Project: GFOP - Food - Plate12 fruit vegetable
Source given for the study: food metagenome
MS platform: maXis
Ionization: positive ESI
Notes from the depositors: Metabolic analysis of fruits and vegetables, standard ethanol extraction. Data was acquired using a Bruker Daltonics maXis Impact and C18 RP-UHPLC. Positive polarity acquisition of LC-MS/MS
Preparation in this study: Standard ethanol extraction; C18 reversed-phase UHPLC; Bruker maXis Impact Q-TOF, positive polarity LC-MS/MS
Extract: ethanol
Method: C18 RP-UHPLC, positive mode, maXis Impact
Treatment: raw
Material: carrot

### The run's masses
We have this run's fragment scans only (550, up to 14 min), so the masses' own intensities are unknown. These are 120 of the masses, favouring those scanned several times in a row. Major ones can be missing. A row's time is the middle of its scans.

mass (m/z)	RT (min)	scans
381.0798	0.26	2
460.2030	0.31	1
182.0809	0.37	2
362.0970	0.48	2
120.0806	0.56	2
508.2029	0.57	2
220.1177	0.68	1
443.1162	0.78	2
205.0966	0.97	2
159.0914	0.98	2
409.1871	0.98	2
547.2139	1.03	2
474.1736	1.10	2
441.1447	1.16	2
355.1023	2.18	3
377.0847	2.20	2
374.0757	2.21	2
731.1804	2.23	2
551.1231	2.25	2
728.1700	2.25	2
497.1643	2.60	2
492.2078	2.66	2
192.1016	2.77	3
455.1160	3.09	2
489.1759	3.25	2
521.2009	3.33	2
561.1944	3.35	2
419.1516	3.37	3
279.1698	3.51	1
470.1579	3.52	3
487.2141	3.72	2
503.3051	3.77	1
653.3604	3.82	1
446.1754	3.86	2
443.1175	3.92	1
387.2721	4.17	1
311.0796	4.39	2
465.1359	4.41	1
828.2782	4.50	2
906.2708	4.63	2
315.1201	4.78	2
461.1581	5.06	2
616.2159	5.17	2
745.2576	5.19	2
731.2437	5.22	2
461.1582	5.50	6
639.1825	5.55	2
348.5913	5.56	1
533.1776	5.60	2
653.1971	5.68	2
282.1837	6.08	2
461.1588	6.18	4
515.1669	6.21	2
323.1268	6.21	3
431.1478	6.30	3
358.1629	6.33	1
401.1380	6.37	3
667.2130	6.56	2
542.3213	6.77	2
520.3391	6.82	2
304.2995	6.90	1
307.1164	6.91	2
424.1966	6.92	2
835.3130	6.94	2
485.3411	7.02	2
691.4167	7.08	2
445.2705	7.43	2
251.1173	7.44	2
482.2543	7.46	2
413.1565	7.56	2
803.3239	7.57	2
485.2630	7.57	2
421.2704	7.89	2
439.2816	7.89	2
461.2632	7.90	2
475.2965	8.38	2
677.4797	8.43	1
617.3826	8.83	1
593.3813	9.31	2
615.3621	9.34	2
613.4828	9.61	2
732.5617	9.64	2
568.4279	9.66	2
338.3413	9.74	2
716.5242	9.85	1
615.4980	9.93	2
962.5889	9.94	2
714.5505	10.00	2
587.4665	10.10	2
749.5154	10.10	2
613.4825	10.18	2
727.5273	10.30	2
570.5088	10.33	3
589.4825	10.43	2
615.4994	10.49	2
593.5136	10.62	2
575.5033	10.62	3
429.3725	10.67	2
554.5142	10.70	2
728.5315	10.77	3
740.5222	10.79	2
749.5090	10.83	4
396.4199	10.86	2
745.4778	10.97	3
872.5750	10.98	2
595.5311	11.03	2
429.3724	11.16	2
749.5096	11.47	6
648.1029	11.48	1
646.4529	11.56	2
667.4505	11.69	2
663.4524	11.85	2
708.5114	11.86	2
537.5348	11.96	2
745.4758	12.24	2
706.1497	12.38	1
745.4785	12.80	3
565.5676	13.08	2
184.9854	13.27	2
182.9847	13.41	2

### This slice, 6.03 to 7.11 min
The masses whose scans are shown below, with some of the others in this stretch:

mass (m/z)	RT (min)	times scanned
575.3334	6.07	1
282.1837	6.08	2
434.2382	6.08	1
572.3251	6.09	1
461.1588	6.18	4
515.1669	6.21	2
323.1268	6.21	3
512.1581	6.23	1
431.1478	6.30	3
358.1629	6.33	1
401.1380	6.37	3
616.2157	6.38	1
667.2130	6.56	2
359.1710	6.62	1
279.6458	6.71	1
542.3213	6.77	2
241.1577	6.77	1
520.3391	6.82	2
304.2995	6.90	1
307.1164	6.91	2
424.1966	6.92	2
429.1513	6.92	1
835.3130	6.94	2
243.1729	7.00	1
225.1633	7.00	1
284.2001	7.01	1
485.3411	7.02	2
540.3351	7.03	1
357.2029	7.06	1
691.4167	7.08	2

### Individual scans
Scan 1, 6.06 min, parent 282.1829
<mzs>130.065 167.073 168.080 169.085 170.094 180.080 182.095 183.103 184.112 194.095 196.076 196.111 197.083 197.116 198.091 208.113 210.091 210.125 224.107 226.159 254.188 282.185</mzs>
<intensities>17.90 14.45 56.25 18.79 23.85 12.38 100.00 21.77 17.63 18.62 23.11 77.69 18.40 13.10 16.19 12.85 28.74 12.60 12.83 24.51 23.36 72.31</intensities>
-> C19H24NO+; most likely C19H23NO as [M+H]+. No structure assigned.
Fragment ions: 282.185 precursor; 226.159 C16H20N+ (loss of C3H4O); 224.107 C15H14NO+ (loss of C4H10); 210.091 C14H12NO+ (loss of C5H12); 198.091 C13H12NO+ (loss of C6H12); 197.083 C13H11NO+•; 196.111 C14H14N+ (loss of C5H10O); 196.076 C13H10NO+ (loss of C6H14); 194.095 C14H12N+ (loss of C5H12O); 184.112 C13H14N+ (loss of C6H10O); 182.095 C13H12N+; 180.080 C13H10N+; 168.080 C12H10N+; 167.073 C12H9N+•; 130.065 C9H8N+

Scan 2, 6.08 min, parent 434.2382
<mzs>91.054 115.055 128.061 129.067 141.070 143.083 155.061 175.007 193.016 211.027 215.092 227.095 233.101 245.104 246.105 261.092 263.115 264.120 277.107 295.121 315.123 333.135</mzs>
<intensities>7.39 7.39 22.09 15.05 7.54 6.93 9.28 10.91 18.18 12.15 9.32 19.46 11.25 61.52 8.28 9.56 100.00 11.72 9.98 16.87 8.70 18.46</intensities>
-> By mass alone: 141.070 C11H9+, 91.054 C7H7+.

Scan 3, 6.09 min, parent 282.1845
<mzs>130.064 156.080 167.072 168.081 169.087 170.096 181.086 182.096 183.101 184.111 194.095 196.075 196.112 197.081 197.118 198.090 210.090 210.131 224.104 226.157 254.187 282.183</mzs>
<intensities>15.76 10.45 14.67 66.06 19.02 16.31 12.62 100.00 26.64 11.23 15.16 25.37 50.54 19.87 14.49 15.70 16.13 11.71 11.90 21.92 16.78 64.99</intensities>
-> C19H24NO+; most likely C19H23NO as [M+H]+. No structure assigned.
Fragment ions: 282.183 precursor; 226.157 C16H20N+ (loss of C3H4O); 198.090 C13H12NO+ (loss of C6H12); 196.112 C14H14N+ (loss of C5H10O); 196.075 C13H10NO+ (loss of C6H14); 194.095 C14H12N+ (loss of C5H12O); 184.111 C13H14N+ (loss of C6H10O); 182.096 C13H12N+; 170.096 C12H12N+; 168.081 C12H10N+; 167.072 C12H9N+•; 156.080 C11H10N+; 130.064 C9H8N+

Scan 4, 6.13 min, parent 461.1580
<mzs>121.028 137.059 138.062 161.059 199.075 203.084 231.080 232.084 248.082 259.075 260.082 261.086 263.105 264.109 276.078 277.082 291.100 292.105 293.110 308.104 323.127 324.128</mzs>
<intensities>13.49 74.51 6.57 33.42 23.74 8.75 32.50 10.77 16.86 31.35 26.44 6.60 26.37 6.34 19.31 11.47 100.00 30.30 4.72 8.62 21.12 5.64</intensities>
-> C27H25O7+; most likely C27H24O7 as [M+H]+. No structure assigned.
Fragment ions: 323.127 C20H19O4+; 291.100 C19H15O3+; 276.078 C18H12O3+•; 263.105 C18H15O2+; 260.082 C18H12O2+•; 259.075 C18H11O2+; 248.082 C17H12O2+•; 231.080 C17H11O+; 203.084 C16H11+; 199.075 C13H11O2+; 161.059 C10H9O2+; 137.059 C8H9O2+; 121.028 C7H5O2+

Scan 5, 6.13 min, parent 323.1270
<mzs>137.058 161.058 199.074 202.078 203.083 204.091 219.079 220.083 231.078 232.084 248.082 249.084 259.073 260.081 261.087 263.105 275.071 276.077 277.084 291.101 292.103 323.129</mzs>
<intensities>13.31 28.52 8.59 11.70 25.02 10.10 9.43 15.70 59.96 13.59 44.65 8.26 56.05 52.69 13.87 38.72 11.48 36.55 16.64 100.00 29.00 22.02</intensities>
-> Neutral losses: CH4O to 291.101, C2H6O to 277.084, C2H4O2 to 263.105.

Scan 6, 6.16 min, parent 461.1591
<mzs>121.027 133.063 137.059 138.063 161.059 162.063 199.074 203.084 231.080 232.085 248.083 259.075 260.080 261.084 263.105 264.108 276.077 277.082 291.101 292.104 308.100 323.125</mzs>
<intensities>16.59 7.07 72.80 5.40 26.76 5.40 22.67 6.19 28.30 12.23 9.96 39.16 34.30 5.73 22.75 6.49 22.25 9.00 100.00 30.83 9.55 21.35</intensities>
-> C27H25O7+; most likely C27H24O7 as [M+H]+. No structure assigned.
Fragment ions: 291.101 C19H15O3+; 276.077 C18H12O3+•; 263.105 C18H15O2+; 259.075 C18H11O2+; 231.080 C17H11O+; 199.074 C13H11O2+; 161.059 C10H9O2+; 137.059 C8H9O2+; 133.063 C9H9O+; 121.027 C7H5O2+

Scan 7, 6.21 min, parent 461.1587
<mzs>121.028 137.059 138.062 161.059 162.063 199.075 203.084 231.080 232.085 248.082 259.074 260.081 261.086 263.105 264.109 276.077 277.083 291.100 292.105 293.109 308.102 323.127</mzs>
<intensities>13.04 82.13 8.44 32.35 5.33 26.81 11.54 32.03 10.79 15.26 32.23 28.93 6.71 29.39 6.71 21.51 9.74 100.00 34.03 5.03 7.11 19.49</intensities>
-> C27H25O7+; most likely C27H24O7 as [M+H]+. No structure assigned.
Fragment ions: 323.127 C20H19O4+; 291.100 C19H15O3+; 276.077 C18H12O3+•; 263.105 C18H15O2+; 260.081 C18H12O2+•; 259.074 C18H11O2+; 248.082 C17H12O2+•; 231.080 C17H11O+; 203.084 C16H11+; 199.075 C13H11O2+; 161.059 C10H9O2+; 137.059 C8H9O2+; 121.028 C7H5O2+

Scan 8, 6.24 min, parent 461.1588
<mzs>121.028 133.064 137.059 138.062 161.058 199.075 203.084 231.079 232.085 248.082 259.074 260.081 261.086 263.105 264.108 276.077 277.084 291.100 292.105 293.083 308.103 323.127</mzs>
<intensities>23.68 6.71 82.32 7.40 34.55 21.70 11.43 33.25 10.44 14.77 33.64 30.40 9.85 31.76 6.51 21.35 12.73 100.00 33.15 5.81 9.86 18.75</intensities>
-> C27H25O7+; most likely C27H24O7 as [M+H]+. No structure assigned.
Fragment ions: 323.127 C20H19O4+; 291.100 C19H15O3+; 277.084 C18H13O3+; 276.077 C18H12O3+•; 263.105 C18H15O2+; 259.074 C18H11O2+; 248.082 C17H12O2+•; 231.079 C17H11O+; 203.084 C16H11+; 199.075 C13H11O2+; 161.058 C10H9O2+; 137.059 C8H9O2+; 133.064 C9H9O+; 121.028 C7H5O2+

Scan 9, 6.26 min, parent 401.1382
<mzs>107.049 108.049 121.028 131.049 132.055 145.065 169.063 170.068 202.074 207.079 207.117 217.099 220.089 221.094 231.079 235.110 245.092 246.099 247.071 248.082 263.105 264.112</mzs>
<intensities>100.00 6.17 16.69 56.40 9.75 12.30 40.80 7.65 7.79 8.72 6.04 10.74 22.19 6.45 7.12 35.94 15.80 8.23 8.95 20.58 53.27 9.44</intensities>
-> Tentative composition C25H21O5+.
Fragment ions: 263.105 C18H15O2+; 248.082 C17H12O2+•; 231.079 C17H11O+; 207.079 C15H11O+; 169.063 C12H9O+; 145.065 C10H9O+; 131.049 C9H7O+; 121.028 C7H5O2+; 107.049 C7H7O+

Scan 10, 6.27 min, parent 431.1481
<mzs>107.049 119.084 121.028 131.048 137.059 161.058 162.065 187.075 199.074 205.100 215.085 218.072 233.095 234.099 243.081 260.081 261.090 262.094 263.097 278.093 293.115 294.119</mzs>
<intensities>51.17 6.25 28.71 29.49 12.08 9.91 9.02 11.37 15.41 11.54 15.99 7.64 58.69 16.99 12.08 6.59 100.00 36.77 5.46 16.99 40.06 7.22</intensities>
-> C26H23O6+; most likely C26H22O6 as [M+H]+. No structure assigned.
Fragment ions: 293.115 C19H17O3+; 278.093 C18H14O3+•; 261.090 C18H13O2+; 233.095 C17H13O+; 215.085 C17H11+; 205.100 C16H13+; 187.075 C12H11O2+; 137.059 C8H9O2+; 131.048 C9H7O+; 121.028 C7H5O2+; 119.084 C9H11+; 107.049 C7H7O+

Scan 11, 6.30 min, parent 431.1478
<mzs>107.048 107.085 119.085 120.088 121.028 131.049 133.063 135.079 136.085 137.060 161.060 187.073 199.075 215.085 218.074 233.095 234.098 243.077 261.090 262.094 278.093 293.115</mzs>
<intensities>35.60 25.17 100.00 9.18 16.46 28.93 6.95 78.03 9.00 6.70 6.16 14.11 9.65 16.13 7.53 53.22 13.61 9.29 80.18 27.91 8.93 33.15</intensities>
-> C26H23O6+; most likely C26H22O6 as [M+H]+. No structure assigned.
Fragment ions: 293.115 C19H17O3+; 261.090 C18H13O2+; 233.095 C17H13O+; 215.085 C17H11+; 199.075 C13H11O2+; 161.060 C10H9O2+; 137.060 C8H9O2+; 135.079 C9H11O+; 131.049 C9H7O+; 121.028 C7H5O2+; 119.085 C9H11+; 107.085 C8H11+; 107.048 C7H7O+

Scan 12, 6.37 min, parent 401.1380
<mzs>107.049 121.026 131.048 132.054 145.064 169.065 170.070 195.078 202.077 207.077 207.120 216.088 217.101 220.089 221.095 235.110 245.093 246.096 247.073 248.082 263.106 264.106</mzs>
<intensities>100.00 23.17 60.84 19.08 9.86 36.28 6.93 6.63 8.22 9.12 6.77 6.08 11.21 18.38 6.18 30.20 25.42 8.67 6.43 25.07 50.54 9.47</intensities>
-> Tentative composition C25H21O5+.
Fragment ions: 263.106 C18H15O2+; 248.082 C17H12O2+•; 235.110 C17H15O+; 217.101 C17H13+; 169.065 C12H9O+; 145.064 C10H9O+; 131.048 C9H7O+; 107.049 C7H7O+

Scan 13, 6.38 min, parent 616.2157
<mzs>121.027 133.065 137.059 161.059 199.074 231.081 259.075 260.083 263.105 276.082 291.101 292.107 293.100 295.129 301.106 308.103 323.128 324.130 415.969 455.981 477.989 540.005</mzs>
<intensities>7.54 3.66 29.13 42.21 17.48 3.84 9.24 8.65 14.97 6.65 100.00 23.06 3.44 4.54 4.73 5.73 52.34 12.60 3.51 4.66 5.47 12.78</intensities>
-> Likely Quiquesetinerviusin a, COc1cc(C2Oc3c(OC)cc(C=CCOC(=O)c4ccc(O)cc4)cc3C2COC(=O)c2ccc(O)cc2)ccc1O (C34H30O10, [M+NH4]+).
Fragment ions: 323.128 C20H19O4+; 301.106 C17H17O5+; 291.101 C19H15O3+; 263.105 C18H15O2+; 259.075 C18H11O2+; 199.074 C13H11O2+; 161.059 C10H9O2+; 137.059 C8H9O2+
Possible structures for C34H30O10 [M+NH4]+ (probability): Quiquesetinerviusin a, COc1cc(C2Oc3c(OC)cc(C=CCOC(=O)c4ccc(O)cc4)cc3C2COC(=O)c2ccc(O)cc2)ccc1O, p=74%; not listed, p=26%

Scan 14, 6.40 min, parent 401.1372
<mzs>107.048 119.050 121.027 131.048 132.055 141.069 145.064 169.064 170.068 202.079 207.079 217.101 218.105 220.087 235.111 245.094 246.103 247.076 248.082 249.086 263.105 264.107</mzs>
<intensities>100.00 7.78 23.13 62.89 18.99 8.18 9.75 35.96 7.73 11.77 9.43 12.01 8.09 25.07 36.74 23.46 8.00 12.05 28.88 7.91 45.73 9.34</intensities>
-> Tentative composition C25H21O5+.
Fragment ions: 263.105 C18H15O2+; 248.082 C17H12O2+•; 245.094 C18H13O+; 235.111 C17H15O+; 220.087 C16H12O+•; 217.101 C17H13+; 207.079 C15H11O+; 169.064 C12H9O+; 145.064 C10H9O+; 141.069 C11H9+; 131.048 C9H7O+; 107.048 C7H7O+

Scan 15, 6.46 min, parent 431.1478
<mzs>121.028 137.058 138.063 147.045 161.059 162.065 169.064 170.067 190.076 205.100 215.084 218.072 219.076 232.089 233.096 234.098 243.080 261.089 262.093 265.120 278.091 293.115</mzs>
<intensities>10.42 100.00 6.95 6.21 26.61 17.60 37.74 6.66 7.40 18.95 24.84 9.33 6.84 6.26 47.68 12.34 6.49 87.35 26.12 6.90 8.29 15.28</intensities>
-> C26H23O6+; most likely C26H22O6 as [M+H]+. No structure assigned.
Fragment ions: 261.089 C18H13O2+; 243.080 C18H11O+; 233.096 C17H13O+; 215.084 C17H11+; 205.100 C16H13+; 169.064 C12H9O+; 161.059 C10H9O2+; 137.058 C8H9O2+; 121.028 C7H5O2+
Possible structures for C26H22O6 [M+H]+ (probability): C=C1c2cc(C=CCOC(=O)c3ccc(O)cc3)ccc2OC1c1ccc(O)c(OC)c1 (in silico), p=13%; not listed, p=87%

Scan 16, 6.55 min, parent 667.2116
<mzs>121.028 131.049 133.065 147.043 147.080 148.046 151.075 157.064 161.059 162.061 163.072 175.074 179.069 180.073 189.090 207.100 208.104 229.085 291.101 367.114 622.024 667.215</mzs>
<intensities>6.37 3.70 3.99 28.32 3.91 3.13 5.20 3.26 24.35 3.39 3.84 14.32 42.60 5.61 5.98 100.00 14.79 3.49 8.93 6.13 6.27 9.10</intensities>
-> C36H36NaO11+; most likely C36H36O11 as [M+Na]+. No structure assigned.
Fragment ions: 667.215 precursor; 367.114 C19H20NaO6+; 291.101 C19H15O3+; 207.100 C12H15O3+; 189.090 C12H13O2+; 179.069 C10H11O3+; 175.074 C11H11O2+; 161.059 C10H9O2+; 151.075 C9H11O2+; 147.043 C9H7O2+; 121.028 C7H5O2+
Possible structures for C36H36O11 [M+Na]+ (probability): Quiquesetinerviusin c, CCOC(c1ccc(O)c(OC)c1)C(COC(=O)c1ccc(O)cc1)Oc1ccc(C=CCOC(=O)c2ccc(O)cc2)cc1OC, p=45%; not listed, p=55%

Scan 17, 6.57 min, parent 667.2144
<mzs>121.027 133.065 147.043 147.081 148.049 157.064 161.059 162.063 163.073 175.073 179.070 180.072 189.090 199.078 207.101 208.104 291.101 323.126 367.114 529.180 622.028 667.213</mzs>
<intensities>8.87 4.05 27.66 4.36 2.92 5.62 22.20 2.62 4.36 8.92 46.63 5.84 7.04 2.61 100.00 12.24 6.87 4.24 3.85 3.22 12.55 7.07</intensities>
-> C36H36NaO11+; most likely C36H36O11 as [M+Na]+. No structure assigned.
Fragment ions: 667.213 precursor; 291.101 C19H15O3+; 207.101 C12H15O3+; 189.090 C12H13O2+; 179.070 C10H11O3+; 163.073 C8H12NaO2+; 161.059 C10H9O2+; 157.064 C11H9O+; 147.043 C9H7O2+; 133.065 C9H9O+; 121.027 C7H5O2+
Possible structures for C36H36O11 [M+Na]+ (probability): Quiquesetinerviusin c, CCOC(c1ccc(O)c(OC)c1)C(COC(=O)c1ccc(O)cc1)Oc1ccc(C=CCOC(=O)c2ccc(O)cc2)cc1OC, p=45%; not listed, p=55%

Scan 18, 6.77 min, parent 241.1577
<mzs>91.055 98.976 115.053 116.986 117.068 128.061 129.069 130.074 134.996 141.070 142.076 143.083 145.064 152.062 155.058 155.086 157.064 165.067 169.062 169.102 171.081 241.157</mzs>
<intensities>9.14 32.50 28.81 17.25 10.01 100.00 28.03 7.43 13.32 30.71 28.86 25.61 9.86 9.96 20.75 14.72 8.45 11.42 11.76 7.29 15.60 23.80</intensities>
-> By mass alone: 141.070 C11H9+, 129.069 C10H9+, 115.053 C9H7+.

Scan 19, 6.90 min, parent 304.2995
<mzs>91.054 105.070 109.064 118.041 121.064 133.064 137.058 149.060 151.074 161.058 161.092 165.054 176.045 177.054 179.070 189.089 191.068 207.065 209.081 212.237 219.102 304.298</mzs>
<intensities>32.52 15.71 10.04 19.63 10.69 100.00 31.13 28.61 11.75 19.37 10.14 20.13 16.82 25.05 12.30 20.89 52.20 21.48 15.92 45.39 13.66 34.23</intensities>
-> Ion formula C21H38N+; adduct and structure open. A better scan would help confirm this. Some main peaks are unassigned, so the spectrum may be mixed.

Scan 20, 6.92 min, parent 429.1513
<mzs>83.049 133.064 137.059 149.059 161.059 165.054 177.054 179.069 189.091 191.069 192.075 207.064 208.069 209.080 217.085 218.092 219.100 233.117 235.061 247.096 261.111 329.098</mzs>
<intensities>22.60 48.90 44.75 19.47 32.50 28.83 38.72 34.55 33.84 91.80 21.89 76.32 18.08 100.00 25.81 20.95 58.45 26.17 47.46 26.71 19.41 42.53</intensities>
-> [M+Na]+ of C21H26O8; a weak lead is CC=C(C)C(=O)OC(c1cc(OC)c2c(c1)OCO2)C(C)OC(=O)C1(C)OC1C or something close to it. Class: Benzodioxoles.
Fragment ions: 329.098 C16H18NaO6+; 261.111 C15H17O4+; 247.096 C14H15O4+; 233.117 C14H17O3+; 219.100 C13H15O3+; 217.085 C13H13O3+; 209.080 C11H13O4+; 207.064 C11H11O4+; 191.069 C11H11O3+; 189.091 C12H13O2+; 179.069 C10H11O3+; 177.054 C10H9O3+; 165.054 C9H9O3+; 161.059 C10H9O2+; 149.059 C9H9O2+; 137.059 C8H9O2+; 133.064 C9H9O+; 83.049 C5H7O+
Possible structures for C21H26O8 [M+Na]+ (probability): CC=C(C)C(=O)OC(c1cc(OC)c2c(c1)OCO2)C(C)OC(=O)C1(C)OC1C, p=19%; COc1cc(C(OC(=O)C=C(C)C)C(C)OC(=O)C2(C)OC2C)cc2c1OCO2, p=14%; not listed, p=67%

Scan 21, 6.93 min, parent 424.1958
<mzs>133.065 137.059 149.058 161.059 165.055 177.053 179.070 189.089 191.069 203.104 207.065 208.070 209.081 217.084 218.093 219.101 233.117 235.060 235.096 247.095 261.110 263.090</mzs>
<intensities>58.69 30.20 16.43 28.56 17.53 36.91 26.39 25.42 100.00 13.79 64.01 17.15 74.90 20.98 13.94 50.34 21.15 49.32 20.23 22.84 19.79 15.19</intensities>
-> Elutes with scan 20, and the two masses fit one molecule, C21H26O8, as [M+Na]+ there and [M+NH4]+ here. So this ion is probably C21H30NO8+.
Fragment ions: 263.090 C14H15O5+; 261.110 C15H17O4+; 247.095 C14H15O4+; 235.096 C13H15O4+; 235.060 C12H11O5+; 233.117 C14H17O3+; 219.101 C13H15O3+; 218.093 C13H14O3+•; 209.081 C11H13O4+; 207.065 C11H11O4+; 191.069 C11H11O3+; 189.089 C12H13O2+; 179.070 C10H11O3+; 177.053 C10H9O3+; 165.055 C9H9O3+; 161.059 C10H9O2+; 149.058 C9H9O2+; 137.059 C8H9O2+; 133.065 C9H9O+

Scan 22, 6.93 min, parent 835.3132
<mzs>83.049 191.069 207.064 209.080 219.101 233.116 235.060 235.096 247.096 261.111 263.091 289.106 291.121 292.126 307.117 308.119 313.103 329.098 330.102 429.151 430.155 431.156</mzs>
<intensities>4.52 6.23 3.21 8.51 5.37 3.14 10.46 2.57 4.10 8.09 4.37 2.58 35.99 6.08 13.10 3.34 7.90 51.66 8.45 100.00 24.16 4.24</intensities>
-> Appears at about the same time as scan 20, and the two masses fit one molecule, C21H26O8, as [M+Na]+ there and [2M+Na]+ here. So this ion is probably C42H52NaO16+.
Fragment ions: 329.098 C16H18NaO6+; 313.103 C16H18NaO5+; 307.117 C16H19O6+; 291.121 C16H19O5+; 263.091 C14H15O5+; 261.111 C15H17O4+; 247.096 C14H15O4+; 235.060 C12H11O5+; 219.101 C13H15O3+; 209.080 C11H13O4+; 191.069 C11H11O3+; 83.049 C5H7O+

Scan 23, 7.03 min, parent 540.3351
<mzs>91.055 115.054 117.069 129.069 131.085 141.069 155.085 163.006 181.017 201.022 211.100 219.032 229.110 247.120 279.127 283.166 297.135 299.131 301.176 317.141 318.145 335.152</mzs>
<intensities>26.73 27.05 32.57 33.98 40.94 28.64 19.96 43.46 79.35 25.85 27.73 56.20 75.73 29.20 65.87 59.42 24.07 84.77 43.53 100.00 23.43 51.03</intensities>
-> By mass alone: 155.085 C12H11+, 141.069 C11H9+, 131.085 C10H11+, 129.069 C10H9+, 117.069 C9H9+, 115.054 C9H7+, 91.055 C7H7+. Often a marker: 91.055 (benzyl or tropylium); isomers are possible.

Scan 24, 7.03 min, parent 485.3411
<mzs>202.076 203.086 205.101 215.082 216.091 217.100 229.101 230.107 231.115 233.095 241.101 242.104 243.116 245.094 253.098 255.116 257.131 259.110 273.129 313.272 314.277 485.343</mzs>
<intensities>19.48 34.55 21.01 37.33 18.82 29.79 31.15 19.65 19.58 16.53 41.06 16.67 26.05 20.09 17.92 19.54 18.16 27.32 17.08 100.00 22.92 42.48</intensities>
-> Unassigned.

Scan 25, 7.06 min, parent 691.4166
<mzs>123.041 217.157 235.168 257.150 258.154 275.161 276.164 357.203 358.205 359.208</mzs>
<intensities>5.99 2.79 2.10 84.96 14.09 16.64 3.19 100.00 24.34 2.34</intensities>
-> Tentative composition C40H60NaO8+.
Fragment ions: 357.203 C20H30NaO4+; 275.161 C15H24NaO3+; 257.150 C15H22NaO2+; 123.041 C5H8NaO2+

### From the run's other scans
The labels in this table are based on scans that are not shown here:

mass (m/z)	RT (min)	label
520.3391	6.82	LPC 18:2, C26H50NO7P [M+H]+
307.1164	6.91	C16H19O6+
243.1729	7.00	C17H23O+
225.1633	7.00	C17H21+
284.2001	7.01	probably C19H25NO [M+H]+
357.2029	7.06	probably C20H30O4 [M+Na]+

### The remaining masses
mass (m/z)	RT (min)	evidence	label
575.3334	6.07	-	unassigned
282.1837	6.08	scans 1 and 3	probably C19H23NO [M+H]+
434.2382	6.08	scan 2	unassigned
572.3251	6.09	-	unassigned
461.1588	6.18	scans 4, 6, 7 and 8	probably C27H24O7 [M+H]+
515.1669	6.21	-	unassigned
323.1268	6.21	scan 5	unassigned
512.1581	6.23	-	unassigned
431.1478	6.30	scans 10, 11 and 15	probably C26H22O6 [M+H]+
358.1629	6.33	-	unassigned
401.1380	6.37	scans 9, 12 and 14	tentatively C25H21O5+
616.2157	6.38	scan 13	likely Quiquesetinerviusin a, C34H30O10 [M+NH4]+
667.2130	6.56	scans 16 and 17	probably C36H36O11 [M+Na]+
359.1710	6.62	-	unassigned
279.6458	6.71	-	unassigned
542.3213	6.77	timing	probably [M+Na]+ of the molecule that gives 520.3391 (LPC 18:2)
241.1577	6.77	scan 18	unassigned
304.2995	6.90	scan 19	probably C21H38N+ (the spectrum may be mixed)
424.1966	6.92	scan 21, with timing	probably [M+NH4]+ of the molecule that gives 429.1513 (C21H26O8)
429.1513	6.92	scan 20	tentatively CC=C(C)C(=O)OC(c1cc(OC)c2c(c1)OCO2)C(C)OC(=O)C1(C)OC1C or an isomer, C21H26O8 [M+Na]+
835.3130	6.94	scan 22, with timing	probably [2M+Na]+ of the molecule that gives 429.1513 (C21H26O8)
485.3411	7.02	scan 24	unassigned
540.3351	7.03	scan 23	unassigned
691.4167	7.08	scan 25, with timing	probably [2M+Na]+ of the molecule that gives 357.2029 (C20H30O4)

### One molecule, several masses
- At 6.82 min, 2 masses probably come from one molecule, LPC 18:2 (C26H50NO7P): 520.3391 [M+H]+ and 542.3213 [M+Na]+.
- At 6.92 min, 3 masses probably come from one molecule, tentatively CC=C(C)C(=O)OC(c1cc(OC)c2c(c1)OCO2)C(C)OC(=O)C1(C)OC1C or an isomer (C21H26O8): 429.1513 [M+Na]+, 424.1966 [M+NH4]+ and 835.3130 [2M+Na]+.
- At 7.06 min, 2 masses probably come from one molecule, C20H30O4: 357.2029 [M+Na]+ and 691.4167 [2M+Na]+.